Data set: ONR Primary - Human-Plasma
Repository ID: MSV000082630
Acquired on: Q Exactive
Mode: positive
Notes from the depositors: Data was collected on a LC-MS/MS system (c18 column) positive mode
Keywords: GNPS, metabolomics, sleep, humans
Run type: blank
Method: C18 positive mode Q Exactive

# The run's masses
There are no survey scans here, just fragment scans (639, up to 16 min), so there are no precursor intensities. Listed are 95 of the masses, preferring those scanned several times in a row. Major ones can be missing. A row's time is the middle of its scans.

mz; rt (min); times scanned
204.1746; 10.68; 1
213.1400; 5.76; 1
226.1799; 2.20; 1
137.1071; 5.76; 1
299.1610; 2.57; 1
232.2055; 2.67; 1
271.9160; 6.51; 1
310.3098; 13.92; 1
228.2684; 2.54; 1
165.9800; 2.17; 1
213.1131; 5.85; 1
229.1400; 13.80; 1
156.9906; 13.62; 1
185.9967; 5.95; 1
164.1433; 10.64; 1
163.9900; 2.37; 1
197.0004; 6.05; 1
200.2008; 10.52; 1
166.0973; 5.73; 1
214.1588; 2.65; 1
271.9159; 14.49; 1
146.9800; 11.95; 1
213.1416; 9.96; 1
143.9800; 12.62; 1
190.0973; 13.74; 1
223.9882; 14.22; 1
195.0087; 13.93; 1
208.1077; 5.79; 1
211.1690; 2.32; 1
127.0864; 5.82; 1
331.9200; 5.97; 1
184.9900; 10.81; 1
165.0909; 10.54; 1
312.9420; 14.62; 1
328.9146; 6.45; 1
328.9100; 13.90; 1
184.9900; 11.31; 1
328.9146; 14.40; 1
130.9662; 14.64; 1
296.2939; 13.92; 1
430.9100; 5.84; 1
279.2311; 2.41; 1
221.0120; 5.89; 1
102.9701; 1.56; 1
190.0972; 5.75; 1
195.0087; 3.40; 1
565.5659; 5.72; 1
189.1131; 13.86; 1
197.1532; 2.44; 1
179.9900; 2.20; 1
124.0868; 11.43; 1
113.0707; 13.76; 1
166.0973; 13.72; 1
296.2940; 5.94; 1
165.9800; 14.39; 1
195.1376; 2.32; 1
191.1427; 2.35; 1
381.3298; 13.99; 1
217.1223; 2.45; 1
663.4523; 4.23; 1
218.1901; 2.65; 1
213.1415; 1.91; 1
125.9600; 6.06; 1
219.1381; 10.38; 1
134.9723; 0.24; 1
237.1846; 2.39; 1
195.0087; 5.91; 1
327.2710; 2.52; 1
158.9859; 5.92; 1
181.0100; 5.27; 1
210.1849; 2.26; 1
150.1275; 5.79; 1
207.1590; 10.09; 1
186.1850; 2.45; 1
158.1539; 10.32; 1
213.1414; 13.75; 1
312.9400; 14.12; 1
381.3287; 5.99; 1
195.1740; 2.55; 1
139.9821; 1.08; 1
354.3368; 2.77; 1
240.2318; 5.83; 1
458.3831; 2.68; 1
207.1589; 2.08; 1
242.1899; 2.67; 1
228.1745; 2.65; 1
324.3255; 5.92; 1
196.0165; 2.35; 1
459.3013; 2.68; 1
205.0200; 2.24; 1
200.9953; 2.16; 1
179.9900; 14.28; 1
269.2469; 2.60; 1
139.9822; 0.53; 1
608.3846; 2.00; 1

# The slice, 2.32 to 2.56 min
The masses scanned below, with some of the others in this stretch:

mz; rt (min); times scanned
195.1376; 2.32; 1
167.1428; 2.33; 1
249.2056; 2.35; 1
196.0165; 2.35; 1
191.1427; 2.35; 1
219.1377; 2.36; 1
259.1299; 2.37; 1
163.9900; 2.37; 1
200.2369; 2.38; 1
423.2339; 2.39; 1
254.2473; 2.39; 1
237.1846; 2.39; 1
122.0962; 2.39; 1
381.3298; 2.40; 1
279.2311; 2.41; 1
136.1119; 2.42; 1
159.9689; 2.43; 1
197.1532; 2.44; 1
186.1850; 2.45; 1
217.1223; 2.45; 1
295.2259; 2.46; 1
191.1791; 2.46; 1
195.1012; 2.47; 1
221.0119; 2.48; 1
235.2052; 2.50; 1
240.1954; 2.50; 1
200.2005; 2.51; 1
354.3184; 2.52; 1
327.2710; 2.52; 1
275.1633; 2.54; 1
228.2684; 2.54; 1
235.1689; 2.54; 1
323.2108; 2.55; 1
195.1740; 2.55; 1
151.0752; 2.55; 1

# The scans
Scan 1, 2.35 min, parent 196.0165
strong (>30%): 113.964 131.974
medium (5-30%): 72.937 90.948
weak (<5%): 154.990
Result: Likely inorganic or metal-containing ion. Estimated probability 0.80.

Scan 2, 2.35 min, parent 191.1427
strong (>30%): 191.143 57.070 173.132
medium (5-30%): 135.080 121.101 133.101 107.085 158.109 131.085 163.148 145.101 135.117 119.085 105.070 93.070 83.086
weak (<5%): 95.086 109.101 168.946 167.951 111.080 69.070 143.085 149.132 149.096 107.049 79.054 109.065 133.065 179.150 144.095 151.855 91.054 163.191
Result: Composition C13H19O+; not identified further. Estimated probability 1.00.
Peak formulas, by exact mass:
  191.143: precursor
  173.132: C13H17+ loss of H2O
  163.148: C12H19+ loss of CO
  158.109: C12H14+•
  149.132: C11H17+ loss of C2H2O
  149.096: C10H13O+ loss of C3H6
  145.101: C11H13+ loss of C2H6O
  143.085: C11H11+
  135.117: C10H15+ loss of C3H4O
  135.080: C9H11O+ loss of C4H8
  133.101: C10H13+ loss of C3H6O
  133.065: C9H9O+ loss of C4H10
  131.085: C10H11+ loss of C3H8O
  121.101: C9H13+ loss of C4H6O
  119.085: C9H11+ loss of C4H8O
  111.080: C7H11O+ loss of C6H8
  109.101: C8H13+ loss of C5H6O
  109.065: C7H9O+ loss of C6H10
  107.085: C8H11+ loss of C5H8O
  107.049: C7H7O+ loss of C6H12
  105.070: C8H9+ loss of C5H10O
  95.086: C7H11+ loss of C6H8O
  93.070: C7H9+ loss of C6H10O
  83.086: C6H11+
  79.054: C6H7+
  69.070: C5H9+
  57.070: C4H9+

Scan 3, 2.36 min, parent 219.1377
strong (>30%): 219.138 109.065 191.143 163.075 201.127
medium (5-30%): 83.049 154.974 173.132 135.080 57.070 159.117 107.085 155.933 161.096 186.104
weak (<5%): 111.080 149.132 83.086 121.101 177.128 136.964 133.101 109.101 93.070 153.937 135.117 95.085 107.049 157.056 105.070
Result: Composition C14H19O2+; not identified further. Estimated probability 0.99.
Peak formulas, by exact mass:
  219.138: precursor
  201.127: C14H17O+ loss of H2O
  191.143: C13H19O+ loss of CO
  186.104: C13H14O+•
  177.128: C12H17O+ loss of C2H2O
  173.132: C13H17+ loss of CH2O2
  163.075: C10H11O2+ loss of C4H8
  161.096: C11H13O+ loss of C3H6O
  159.117: C12H15+ loss of C2H4O2
  149.132: C11H17+ loss of C3H2O2
  135.080: C9H11O+ loss of C5H8O
  133.101: C10H13+ loss of C4H6O2
  121.101: C9H13+ loss of C5H6O2
  111.080: C7H11O+
  109.101: C8H13+
  109.065: C7H9O+
  107.085: C8H11+
  93.070: C7H9+
  83.086: C6H11+
  83.049: C5H7O+
  57.070: C4H9+

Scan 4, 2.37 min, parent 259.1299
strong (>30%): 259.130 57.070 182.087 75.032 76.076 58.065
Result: Best ion formula, uncertain: C14H20NaO3+. This ion alone may not settle the call.

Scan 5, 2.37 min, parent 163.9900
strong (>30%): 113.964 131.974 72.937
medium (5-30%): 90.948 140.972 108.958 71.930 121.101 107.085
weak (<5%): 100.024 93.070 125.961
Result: Likely inorganic or metal-containing ion. Estimated probability 0.80.

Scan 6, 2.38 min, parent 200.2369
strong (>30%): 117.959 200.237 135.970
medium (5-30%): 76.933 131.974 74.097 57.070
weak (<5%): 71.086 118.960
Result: Best ion formula, uncertain: C13H30N+. Much of the strong signal is not assigned to this ion.

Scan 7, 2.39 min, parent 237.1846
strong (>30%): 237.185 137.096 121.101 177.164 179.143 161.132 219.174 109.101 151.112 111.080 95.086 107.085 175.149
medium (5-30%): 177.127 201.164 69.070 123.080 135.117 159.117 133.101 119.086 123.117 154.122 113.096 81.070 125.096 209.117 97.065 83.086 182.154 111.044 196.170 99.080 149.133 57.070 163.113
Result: Composition C15H25O2+; not identified further. Estimated probability 1.00. Likely class: Prenol lipids.
Peak formulas, by exact mass:
  237.185: precursor
  219.174: C15H23O+ loss of H2O
  201.164: C15H21+ loss of 2 H2O
  179.143: C12H19O+ loss of C3H6O
  177.164: C13H21+ loss of C2H4O2
  177.127: C12H17O+ loss of C3H8O
  175.149: C13H19+ loss of C2H6O2
  163.113: C11H15O+ loss of C4H10O
  161.132: C12H17+ loss of C3H8O2
  159.117: C12H15+
  151.112: C10H15O+ loss of C5H10O
  149.133: C11H17+ loss of C4H8O2
  137.096: C9H13O+
  135.117: C10H15+
  133.101: C10H13+
  125.096: C8H13O+
  123.117: C9H15+
  123.080: C8H11O+
  121.101: C9H13+
  119.086: C9H11+
  113.096: C7H13O+
  111.080: C7H11O+
  111.044: C6H7O2+
  109.101: C8H13+
  107.085: C8H11+
  99.080: C6H11O+
  97.065: C6H9O+
  95.086: C7H11+
  83.086: C6H11+
  81.070: C6H9+
  69.070: C5H9+
  57.070: C4H9+

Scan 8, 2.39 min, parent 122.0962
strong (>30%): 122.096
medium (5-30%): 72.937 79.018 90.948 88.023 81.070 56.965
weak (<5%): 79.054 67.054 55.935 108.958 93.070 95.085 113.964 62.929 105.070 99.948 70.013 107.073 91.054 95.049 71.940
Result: Best ion formula, uncertain: C8H12N+.

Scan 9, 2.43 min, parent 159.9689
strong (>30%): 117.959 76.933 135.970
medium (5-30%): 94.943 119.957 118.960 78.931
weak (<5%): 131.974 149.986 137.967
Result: Likely inorganic or metal-containing ion. Estimated probability 0.80.

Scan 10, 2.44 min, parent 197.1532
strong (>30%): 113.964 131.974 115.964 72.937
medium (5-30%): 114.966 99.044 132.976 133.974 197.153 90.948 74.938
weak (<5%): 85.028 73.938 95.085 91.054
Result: Likely inorganic or metal-containing ion. Estimated probability 0.80.

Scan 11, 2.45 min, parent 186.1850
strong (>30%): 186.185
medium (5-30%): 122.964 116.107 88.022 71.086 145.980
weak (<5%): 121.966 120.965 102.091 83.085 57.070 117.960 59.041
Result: Best ion formula, uncertain: C11H24NO+.

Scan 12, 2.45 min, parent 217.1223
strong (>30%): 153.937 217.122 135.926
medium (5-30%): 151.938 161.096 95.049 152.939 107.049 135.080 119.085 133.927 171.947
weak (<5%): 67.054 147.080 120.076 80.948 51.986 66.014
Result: Best ion formula, uncertain: C14H17O2+. This ion alone may not settle the call. Much of the strong signal is not assigned to this ion.

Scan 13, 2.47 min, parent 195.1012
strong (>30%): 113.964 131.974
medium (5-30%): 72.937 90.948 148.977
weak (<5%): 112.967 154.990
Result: Best ion formula, uncertain: C11H15O3+. Much of the strong signal is not assigned to this ion.

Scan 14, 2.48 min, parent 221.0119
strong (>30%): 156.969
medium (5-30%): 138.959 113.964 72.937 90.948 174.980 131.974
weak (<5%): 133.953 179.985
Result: Likely inorganic or metal-containing ion. Estimated probability 0.80.

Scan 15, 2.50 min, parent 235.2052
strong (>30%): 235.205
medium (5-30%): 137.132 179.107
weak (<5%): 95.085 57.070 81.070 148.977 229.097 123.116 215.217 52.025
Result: Best ion formula, uncertain: C16H27O+. Estimated probability 0.74.
Peak formulas, by exact mass:
  235.205: precursor
  137.132: C10H17+ loss of C6H10O
  123.116: C9H15+
  95.085: C7H11+
  81.070: C6H9+
  57.070: C4H9+
Structure candidates for C16H26O [M+H]+, most likely first:
  4-ethyl-7,11-dimethyldodeca-2,6,10-trienal, CCC(C=CC=O)CC=C(C)CCC=C(C)C, p=14%
  not listed, p=86%

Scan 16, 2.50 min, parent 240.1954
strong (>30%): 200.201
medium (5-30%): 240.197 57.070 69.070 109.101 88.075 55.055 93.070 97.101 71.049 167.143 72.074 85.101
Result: Best ion formula, uncertain: C14H26NO2+. Estimated probability 0.86.
Peak formulas, by exact mass:
  240.197: precursor
  167.143: C11H19O+ loss of C3H7NO
  109.101: C8H13+
  97.101: C7H13+
  93.070: C7H9+
  88.075: C4H10NO+
  85.101: C6H13+
  71.049: C4H7O+
  69.070: C5H9+
  57.070: C4H9+
  55.055: C4H7+

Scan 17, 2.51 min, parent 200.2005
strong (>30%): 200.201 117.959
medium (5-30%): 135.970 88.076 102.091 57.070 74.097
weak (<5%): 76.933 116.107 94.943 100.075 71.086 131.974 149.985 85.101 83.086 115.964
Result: C12H26NO+; most likely C12H25NO as [M+H]+. No structure assigned.

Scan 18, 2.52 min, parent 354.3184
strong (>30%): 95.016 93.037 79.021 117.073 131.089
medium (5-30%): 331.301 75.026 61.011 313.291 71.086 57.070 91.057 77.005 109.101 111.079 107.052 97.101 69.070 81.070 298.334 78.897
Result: No confident match or formula.

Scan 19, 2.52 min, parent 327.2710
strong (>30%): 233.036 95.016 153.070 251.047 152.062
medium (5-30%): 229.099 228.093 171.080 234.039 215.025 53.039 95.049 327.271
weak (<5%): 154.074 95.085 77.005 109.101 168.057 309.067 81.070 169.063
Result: Not annotated.

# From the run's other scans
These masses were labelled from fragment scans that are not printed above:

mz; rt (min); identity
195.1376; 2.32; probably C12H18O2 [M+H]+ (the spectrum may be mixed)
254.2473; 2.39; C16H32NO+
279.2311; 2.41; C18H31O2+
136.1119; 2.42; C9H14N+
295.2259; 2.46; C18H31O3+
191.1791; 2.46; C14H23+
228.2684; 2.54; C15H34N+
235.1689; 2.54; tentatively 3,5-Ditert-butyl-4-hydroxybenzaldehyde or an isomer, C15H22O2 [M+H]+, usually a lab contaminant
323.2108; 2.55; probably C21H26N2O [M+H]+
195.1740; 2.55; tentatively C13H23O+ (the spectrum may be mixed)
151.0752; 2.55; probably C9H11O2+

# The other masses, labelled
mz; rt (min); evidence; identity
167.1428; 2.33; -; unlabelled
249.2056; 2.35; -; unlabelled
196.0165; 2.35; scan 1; probably an inorganic or metal-containing ion
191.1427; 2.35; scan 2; C13H19O+
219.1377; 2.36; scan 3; C14H19O2+
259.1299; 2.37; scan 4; tentatively C14H20NaO3+
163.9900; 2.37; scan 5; probably an inorganic or metal-containing ion
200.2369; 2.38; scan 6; tentatively C13H30N+ (the spectrum may be mixed)
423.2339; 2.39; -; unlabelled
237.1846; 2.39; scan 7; C15H25O2+
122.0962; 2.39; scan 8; tentatively C8H12N+
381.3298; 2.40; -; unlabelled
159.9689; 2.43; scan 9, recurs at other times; probably an inorganic or metal-containing ion (perhaps background, or a peak's tail)
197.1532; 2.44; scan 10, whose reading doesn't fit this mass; unlabelled
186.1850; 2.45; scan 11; tentatively C11H24NO+
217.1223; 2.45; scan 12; tentatively C14H17O2+ (the spectrum may be mixed)
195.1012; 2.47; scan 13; tentatively C11H15O3+ (the spectrum may be mixed)
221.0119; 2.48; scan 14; probably an inorganic or metal-containing ion
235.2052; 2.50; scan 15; tentatively C16H27O+
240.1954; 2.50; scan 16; tentatively C14H26NO2+
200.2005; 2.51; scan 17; probably C12H25NO [M+H]+
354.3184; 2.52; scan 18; unlabelled
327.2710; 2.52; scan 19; unlabelled
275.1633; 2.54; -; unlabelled